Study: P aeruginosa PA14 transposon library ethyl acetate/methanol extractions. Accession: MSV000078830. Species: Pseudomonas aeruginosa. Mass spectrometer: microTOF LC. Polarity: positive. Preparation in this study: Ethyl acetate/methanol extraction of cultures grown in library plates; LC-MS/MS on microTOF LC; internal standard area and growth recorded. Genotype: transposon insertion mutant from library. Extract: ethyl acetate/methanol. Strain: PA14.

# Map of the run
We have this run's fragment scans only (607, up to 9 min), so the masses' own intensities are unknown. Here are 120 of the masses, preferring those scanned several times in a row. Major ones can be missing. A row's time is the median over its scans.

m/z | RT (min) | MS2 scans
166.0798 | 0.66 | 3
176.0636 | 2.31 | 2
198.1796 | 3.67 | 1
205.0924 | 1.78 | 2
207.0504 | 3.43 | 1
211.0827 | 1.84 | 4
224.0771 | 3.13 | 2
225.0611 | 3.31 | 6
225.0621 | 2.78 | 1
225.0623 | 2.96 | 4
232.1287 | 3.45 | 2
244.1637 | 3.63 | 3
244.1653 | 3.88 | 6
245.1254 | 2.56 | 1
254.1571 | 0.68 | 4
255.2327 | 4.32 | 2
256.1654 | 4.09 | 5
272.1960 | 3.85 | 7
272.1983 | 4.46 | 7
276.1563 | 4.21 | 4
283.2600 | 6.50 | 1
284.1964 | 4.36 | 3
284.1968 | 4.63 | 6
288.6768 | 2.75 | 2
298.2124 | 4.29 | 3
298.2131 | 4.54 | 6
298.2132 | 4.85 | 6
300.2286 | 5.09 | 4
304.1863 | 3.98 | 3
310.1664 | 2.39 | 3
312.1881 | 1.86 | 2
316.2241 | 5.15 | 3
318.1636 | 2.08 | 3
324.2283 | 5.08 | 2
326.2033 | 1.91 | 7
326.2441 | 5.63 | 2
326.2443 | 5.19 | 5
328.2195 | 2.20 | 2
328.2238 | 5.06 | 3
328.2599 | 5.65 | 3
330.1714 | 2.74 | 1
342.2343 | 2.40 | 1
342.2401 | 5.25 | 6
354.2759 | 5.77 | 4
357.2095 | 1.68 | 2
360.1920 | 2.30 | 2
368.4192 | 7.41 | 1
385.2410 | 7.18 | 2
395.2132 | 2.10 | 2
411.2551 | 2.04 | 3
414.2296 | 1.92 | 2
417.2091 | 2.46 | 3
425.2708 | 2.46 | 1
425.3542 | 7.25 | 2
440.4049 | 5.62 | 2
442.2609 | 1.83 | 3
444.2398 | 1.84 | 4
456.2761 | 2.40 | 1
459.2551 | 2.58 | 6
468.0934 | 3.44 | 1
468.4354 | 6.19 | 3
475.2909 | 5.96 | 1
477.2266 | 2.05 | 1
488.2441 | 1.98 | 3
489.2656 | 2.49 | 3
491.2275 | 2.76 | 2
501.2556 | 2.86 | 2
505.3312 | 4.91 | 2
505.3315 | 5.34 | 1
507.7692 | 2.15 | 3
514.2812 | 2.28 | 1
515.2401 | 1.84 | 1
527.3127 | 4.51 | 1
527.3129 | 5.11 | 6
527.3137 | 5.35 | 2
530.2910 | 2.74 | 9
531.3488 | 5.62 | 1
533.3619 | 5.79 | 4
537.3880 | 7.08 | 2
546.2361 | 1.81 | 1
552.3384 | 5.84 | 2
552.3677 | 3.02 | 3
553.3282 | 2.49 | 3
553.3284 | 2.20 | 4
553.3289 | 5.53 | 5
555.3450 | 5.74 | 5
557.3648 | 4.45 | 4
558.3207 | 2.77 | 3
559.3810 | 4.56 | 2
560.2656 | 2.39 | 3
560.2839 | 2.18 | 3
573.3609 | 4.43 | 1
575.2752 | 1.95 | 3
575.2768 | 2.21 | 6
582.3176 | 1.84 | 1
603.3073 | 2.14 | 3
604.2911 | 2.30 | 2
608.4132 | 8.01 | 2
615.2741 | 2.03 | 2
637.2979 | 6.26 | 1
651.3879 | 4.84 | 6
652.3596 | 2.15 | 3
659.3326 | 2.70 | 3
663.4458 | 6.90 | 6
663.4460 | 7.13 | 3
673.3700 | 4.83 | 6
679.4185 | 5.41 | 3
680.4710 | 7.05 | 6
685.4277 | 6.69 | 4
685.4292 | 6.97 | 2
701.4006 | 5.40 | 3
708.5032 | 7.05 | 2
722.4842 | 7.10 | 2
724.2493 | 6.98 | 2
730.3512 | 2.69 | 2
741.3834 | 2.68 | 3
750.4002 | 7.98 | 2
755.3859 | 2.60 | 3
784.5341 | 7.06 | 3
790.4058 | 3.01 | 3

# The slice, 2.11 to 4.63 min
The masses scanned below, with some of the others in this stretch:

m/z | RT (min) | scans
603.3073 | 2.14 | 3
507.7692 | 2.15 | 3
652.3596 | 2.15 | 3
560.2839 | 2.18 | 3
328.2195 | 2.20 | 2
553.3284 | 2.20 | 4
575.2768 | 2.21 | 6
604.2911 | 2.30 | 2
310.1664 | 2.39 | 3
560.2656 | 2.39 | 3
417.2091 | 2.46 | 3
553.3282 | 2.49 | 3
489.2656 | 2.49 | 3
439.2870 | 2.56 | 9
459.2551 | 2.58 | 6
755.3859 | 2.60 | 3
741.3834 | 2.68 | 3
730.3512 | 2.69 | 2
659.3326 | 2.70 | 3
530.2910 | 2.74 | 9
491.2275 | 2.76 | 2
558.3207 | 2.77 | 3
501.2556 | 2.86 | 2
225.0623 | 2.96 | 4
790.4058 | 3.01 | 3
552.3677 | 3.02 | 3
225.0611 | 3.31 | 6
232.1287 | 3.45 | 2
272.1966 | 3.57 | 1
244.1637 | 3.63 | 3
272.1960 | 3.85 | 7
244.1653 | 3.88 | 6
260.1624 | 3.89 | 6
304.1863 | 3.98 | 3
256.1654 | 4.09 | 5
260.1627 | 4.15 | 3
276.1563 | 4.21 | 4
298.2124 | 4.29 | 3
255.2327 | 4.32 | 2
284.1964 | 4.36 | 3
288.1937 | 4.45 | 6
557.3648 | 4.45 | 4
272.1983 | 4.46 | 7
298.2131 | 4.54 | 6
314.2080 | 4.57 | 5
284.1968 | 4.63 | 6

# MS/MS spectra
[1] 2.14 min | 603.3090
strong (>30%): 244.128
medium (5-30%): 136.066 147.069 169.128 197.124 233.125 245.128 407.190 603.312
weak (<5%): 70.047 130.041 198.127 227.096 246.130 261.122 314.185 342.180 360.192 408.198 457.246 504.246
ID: [M+H]+ of C29H42N6O8; probably CC(C)C(N)C(=O)N1CCCC1C(=O)NC(Cc1ccc(O)cc1)C(=O)N1CCCC1C(=O)NC(CCC(N)=O)C(=O)O or a near isomer.
Fragment ions: 603.312 C29H43N6O8+ (precursor); 261.122 C14H17N2O3+; 245.128 C14H17N2O2+; 244.128 C10H18N3O4+; 233.125 C8H17N4O4+; 227.096 C5H15N4O6+; 197.124 C5H17N4O4+

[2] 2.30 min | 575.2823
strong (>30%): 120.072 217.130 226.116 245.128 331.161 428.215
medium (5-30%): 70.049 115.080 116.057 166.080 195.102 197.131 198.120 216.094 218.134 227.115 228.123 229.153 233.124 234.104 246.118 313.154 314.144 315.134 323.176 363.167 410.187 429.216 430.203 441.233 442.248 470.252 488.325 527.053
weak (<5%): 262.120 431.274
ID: [M+H]+ of C27H38N6O8; probably NC(=O)CCC(NC(=O)C1CCCN1C(=O)C1CCCN1C(=O)C(N)Cc1ccccc1)C(=O)NC(CO)C(=O)O or a near isomer.
Fragment ions: 470.252 C22H36N3O8+; 441.233 C20H33N4O7+; 314.144 C12H20N5O5+; 246.118 C8H16N5O4+; 245.128 C14H17N2O2+; 234.104 C15H12N3+; 233.124 C8H17N4O4+; 229.153 C11H21N2O3+; 226.116 C5H16N5O5+; 217.130 C8H17N4O3+; 197.131 C15H17+; 195.102 C11H15O3+

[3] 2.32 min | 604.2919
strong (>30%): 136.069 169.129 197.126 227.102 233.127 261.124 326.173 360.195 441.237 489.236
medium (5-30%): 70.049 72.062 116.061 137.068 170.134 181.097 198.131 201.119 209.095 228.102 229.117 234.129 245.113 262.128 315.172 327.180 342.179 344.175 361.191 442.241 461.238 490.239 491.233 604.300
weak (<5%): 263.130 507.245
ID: [M+H]+ of C29H41N5O9; probably beta-casochemotide-1, CC(C)C(NC(=O)C1CCCN1C(=O)C(N)Cc1ccc(O)cc1)C(=O)NC(CCC(=O)O)C(=O)N1CCCC1C(=O)O or a near isomer. Class: Polypeptides.
Fragment ions: 604.300 C29H42N5O9+ (precursor); 507.245 C24H35N4O8+; 489.236 C24H33N4O7+; 261.124 C14H17N2O3+; 245.113 C10H17N2O5+; 233.127 C13H17N2O2+; 229.117 C10H17N2O4+; 228.102 C14H14NO2+; 227.102 C10H15N2O4+; 209.095 C15H13O+; 181.097 C9H13N2O2+

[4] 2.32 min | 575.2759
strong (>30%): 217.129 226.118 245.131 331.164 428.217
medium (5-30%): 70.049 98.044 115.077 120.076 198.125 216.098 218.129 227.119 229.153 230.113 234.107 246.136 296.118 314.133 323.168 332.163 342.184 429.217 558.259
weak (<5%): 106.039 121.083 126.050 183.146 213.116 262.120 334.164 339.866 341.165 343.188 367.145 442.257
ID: [M+H]+ of C27H38N6O8; probably NC(=O)CCC(NC(=O)C1CCCN1C(=O)C1CCCN1C(=O)C(N)Cc1ccccc1)C(=O)NC(CO)C(=O)O or a near isomer. Class: Polypeptides.
Fragment ions: 558.259 C27H36N5O8+; 367.145 C24H19N2O2+; 341.165 C11H25N4O8+; 234.107 C8H16N3O5+; 230.113 C9H16N3O4+; 229.153 C11H21N2O3+; 226.118 C10H16N3O3+; 218.129 C12H16N3O+; 217.129 C8H17N4O3+; 216.098 C8H14N3O4+; 115.077 C6H11O2+; 106.039 C5H4N3+

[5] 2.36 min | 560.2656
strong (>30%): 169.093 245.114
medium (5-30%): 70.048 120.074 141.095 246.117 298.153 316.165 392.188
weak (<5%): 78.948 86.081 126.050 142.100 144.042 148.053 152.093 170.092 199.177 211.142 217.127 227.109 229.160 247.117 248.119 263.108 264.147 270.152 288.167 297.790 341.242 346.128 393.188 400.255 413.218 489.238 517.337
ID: [M+H]+ of C27H37N5O8; probably CC(N)C(=O)N1CCCC1C(=O)NC(Cc1ccccc1)C(=O)N1CCCC1C(=O)NC(CCC(=O)O)C(=O)O or a near isomer.
Fragment ions: 245.114 C10H17N2O5+; 217.127 C8H17N4O3+

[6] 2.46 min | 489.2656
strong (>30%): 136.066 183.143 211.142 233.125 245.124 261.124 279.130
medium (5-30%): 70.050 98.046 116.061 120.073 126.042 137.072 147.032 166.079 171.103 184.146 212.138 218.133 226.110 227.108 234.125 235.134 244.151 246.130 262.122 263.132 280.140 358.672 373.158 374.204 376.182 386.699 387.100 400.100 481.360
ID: Ion formula probably C23H38N4NaO6+. This ion alone may not settle the call.
Fragment ions: 376.182 C17H27N3NaO5+; 373.158 C19H26NaO6+; 280.140 C15H19N3NaO+; 244.151 C10H23NNaO4+; 235.134 C14H19O3+; 227.108 C15H15O2+; 171.103 C9H15O3+

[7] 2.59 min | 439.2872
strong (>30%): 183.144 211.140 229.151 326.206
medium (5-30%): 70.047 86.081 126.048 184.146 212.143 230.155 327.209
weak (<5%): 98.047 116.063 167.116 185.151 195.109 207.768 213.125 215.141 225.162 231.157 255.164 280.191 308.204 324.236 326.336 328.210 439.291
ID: C22H39N4O5+; most likely C22H38N4O5 as [M+H]+. No structure assigned.

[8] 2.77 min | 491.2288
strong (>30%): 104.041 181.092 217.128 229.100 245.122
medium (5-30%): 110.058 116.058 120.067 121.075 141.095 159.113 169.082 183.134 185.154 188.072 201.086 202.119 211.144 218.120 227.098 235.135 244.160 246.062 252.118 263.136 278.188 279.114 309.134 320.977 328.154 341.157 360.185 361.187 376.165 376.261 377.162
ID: Ion formula probably C24H35N4O5S+. This scan alone may not settle the call.
Fragment ions: 376.261 C21H34N3O3+; 263.136 C9H19N4O5+; 252.118 C12H18N3OS+; 227.098 C9H15N4OS+; 218.120 C10H20NO2S+; 217.128 C8H17N4O3+; 211.144 C11H19N2O2+; 202.119 C8H16N3O3+; 201.086 C8H13N2O4+; 188.072 C11H10NO2+; 185.154 C11H21O2+; 181.092 C4H13N4O4+; 169.082 C4H13N2O5+; 159.113 C7H15N2O2+; 121.075 C7H9N2+; 120.067 C4H10NO3+

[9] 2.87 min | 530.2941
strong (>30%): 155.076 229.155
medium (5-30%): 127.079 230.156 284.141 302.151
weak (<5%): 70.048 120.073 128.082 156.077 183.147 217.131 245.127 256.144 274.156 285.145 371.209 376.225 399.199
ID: Ion formula probably C27H40N5O6+. This scan alone may not settle the call.
Ranked candidates for C27H39N5O6 [M+H]+: CCC(C)C(NC(=O)C1CCCN1C(=O)CNC(=O)C1CCCN1C(=O)C(N)Cc1ccccc1)C(=O)O 16%; CC(C)CC(NC(=O)C1CCCN1C(=O)CNC(=O)C1CCCN1C(=O)C(N)Cc1ccccc1)C(=O)O (in silico) 4%; not listed 80%
Fragment ions: 302.151 C16H20N3O3+; 229.155 C11H21N2O3+; 217.131 C8H17N4O3+

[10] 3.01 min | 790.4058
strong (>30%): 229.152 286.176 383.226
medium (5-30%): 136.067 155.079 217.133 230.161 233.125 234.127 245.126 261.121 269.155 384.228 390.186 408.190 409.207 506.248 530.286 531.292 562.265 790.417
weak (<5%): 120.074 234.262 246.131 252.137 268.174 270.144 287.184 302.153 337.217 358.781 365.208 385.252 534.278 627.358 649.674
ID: Tentatively CCC(C)C(NC(=O)C1CCCN1C(=O)CNC(=O)C1CCCN1C(=O)C(Cc1ccccc1)NC(=O)C1CCCN1C(=O)C(N)Cc1ccc(O)cc1)C(=O)O or a related isomer (C41H55N7O9, [M+H]+).
Fragment ions: 790.417 C41H56N7O9+ (precursor); 233.125 C8H17N4O4+; 230.161 C9H20N5O2+; 229.152 C11H21N2O3+; 217.133 C13H17N2O+

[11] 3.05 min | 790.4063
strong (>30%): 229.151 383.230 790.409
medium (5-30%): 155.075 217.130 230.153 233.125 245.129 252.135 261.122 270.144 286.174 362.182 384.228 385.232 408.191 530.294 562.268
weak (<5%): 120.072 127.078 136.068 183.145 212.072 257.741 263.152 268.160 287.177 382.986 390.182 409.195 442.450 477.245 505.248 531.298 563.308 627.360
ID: Tentatively CCC(C)C(NC(=O)C1CCCN1C(=O)CNC(=O)C1CCCN1C(=O)C(Cc1ccccc1)NC(=O)C1CCCN1C(=O)C(N)Cc1ccc(O)cc1)C(=O)O or a related isomer (C41H55N7O9, [M+H]+).
Fragment ions: 790.409 C41H56N7O9+ (precursor); 268.160 C8H22N5O5+; 252.135 C12H18N3O3+; 233.125 C8H17N4O4+; 217.130 C8H17N4O3+

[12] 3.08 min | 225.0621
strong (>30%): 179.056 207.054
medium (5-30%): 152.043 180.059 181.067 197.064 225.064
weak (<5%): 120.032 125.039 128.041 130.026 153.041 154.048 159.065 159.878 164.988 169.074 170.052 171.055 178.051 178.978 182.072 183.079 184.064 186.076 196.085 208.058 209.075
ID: Ion formula probably C8H9N4O4+.
Fragment ions: 225.064 C8H9N4O4+ (precursor); 179.056 C7H7N4O2+; 153.041 C5H5N4O2+

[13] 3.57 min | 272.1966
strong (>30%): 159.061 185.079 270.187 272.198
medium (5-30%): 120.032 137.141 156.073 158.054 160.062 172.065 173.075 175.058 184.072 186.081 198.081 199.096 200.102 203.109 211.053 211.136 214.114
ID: Probably not a sample metabolite as such: magnesium adduct ion, MgC13H27N3Na+. This scan alone may not settle the call.

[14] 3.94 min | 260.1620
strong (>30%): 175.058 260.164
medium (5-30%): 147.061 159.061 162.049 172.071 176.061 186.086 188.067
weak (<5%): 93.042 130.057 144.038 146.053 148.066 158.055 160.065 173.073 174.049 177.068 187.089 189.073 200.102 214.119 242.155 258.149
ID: Ion formula probably C16H22NO2+.

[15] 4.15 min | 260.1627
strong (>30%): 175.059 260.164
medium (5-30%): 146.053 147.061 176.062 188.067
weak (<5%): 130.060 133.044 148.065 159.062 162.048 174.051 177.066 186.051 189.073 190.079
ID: Ion formula probably C16H22NO2+. This scan alone may not settle the call.

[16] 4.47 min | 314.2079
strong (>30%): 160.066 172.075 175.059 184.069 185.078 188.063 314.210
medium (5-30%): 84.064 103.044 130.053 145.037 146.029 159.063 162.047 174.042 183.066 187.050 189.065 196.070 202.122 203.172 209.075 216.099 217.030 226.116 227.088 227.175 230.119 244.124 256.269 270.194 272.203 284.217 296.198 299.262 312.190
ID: Ion formula probably C15H28N3O4+. The call may need more than this one scan.

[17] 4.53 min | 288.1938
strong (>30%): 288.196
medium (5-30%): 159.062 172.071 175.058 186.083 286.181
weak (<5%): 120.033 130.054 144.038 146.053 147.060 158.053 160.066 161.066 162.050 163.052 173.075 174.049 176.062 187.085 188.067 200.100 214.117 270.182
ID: Ion formula probably C18H26NO2+.

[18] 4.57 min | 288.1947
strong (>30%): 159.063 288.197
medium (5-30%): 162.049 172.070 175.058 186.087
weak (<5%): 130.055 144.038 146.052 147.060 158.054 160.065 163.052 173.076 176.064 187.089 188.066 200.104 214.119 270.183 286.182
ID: Ion formula probably C18H26NO2+. This scan alone may not settle the call.

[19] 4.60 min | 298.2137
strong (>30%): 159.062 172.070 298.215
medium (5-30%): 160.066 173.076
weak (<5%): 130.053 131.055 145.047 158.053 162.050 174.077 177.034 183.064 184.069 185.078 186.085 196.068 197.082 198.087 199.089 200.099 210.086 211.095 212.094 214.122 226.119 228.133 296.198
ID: Composition C20H28NO+; not identified further.

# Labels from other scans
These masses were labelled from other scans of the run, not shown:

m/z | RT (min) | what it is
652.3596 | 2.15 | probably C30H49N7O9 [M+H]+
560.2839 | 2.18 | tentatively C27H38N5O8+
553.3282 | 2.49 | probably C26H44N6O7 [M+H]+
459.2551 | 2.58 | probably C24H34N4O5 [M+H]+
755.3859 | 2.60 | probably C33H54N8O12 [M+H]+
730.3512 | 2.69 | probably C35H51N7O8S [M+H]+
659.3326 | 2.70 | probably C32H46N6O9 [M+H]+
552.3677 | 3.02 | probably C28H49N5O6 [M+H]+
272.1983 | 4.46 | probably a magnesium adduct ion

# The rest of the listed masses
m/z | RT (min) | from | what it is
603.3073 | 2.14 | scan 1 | likely CC(C)C(N)C(=O)N1CCCC1C(=O)NC(Cc1ccc(O)cc1)C(=O)N1CCCC1C(=O)NC(CCC(N)=O)C(=O)O or an isomer, C29H42N6O8 [M+H]+
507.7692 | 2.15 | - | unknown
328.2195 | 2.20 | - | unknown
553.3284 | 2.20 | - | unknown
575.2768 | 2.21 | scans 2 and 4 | likely NC(=O)CCC(NC(=O)C1CCCN1C(=O)C1CCCN1C(=O)C(N)Cc1ccccc1)C(=O)NC(CO)C(=O)O or an isomer, C27H38N6O8 [M+H]+
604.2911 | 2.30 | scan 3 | likely beta-casochemotide-1 or an isomer, C29H41N5O9 [M+H]+
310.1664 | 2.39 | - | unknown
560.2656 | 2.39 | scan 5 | likely CC(N)C(=O)N1CCCC1C(=O)NC(Cc1ccccc1)C(=O)N1CCCC1C(=O)NC(CCC(=O)O)C(=O)O or an isomer, C27H37N5O8 [M+H]+
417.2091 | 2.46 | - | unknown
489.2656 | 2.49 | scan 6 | tentatively C23H38N4NaO6+
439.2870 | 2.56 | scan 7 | probably C22H38N4O5 [M+H]+
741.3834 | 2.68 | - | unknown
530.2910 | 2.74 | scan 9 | tentatively C27H40N5O6+
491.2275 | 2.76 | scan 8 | tentatively C24H35N4O5S+
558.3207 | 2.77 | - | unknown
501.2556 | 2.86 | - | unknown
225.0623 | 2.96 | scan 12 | tentatively C8H9N4O4+
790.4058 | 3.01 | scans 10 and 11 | tentatively CCC(C)C(NC(=O)C1CCCN1C(=O)CNC(=O)C1CCCN1C(=O)C(Cc1ccccc1)NC(=O)C1CCCN1C(=O)C(N)Cc1ccc(O)cc1)C(=O)O or an isomer, C41H55N7O9 [M+H]+
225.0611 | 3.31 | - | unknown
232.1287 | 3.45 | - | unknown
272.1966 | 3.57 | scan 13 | probably a magnesium adduct ion
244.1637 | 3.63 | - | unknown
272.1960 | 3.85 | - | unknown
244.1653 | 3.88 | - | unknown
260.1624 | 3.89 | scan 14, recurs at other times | tentatively C16H22NO2+ (perhaps background, or a peak's tail)
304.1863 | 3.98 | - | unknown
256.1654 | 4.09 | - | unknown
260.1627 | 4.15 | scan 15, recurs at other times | tentatively C16H22NO2+ (perhaps background, or a peak's tail)
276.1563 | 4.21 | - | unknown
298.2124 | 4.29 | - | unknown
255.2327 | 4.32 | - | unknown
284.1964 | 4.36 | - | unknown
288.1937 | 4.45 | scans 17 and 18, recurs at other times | tentatively C18H26NO2+ (perhaps background, or a peak's tail)
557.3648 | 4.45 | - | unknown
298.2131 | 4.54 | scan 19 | probably C20H28NO+
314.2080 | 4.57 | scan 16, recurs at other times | tentatively C15H28N3O4+ (perhaps background, or a peak's tail)
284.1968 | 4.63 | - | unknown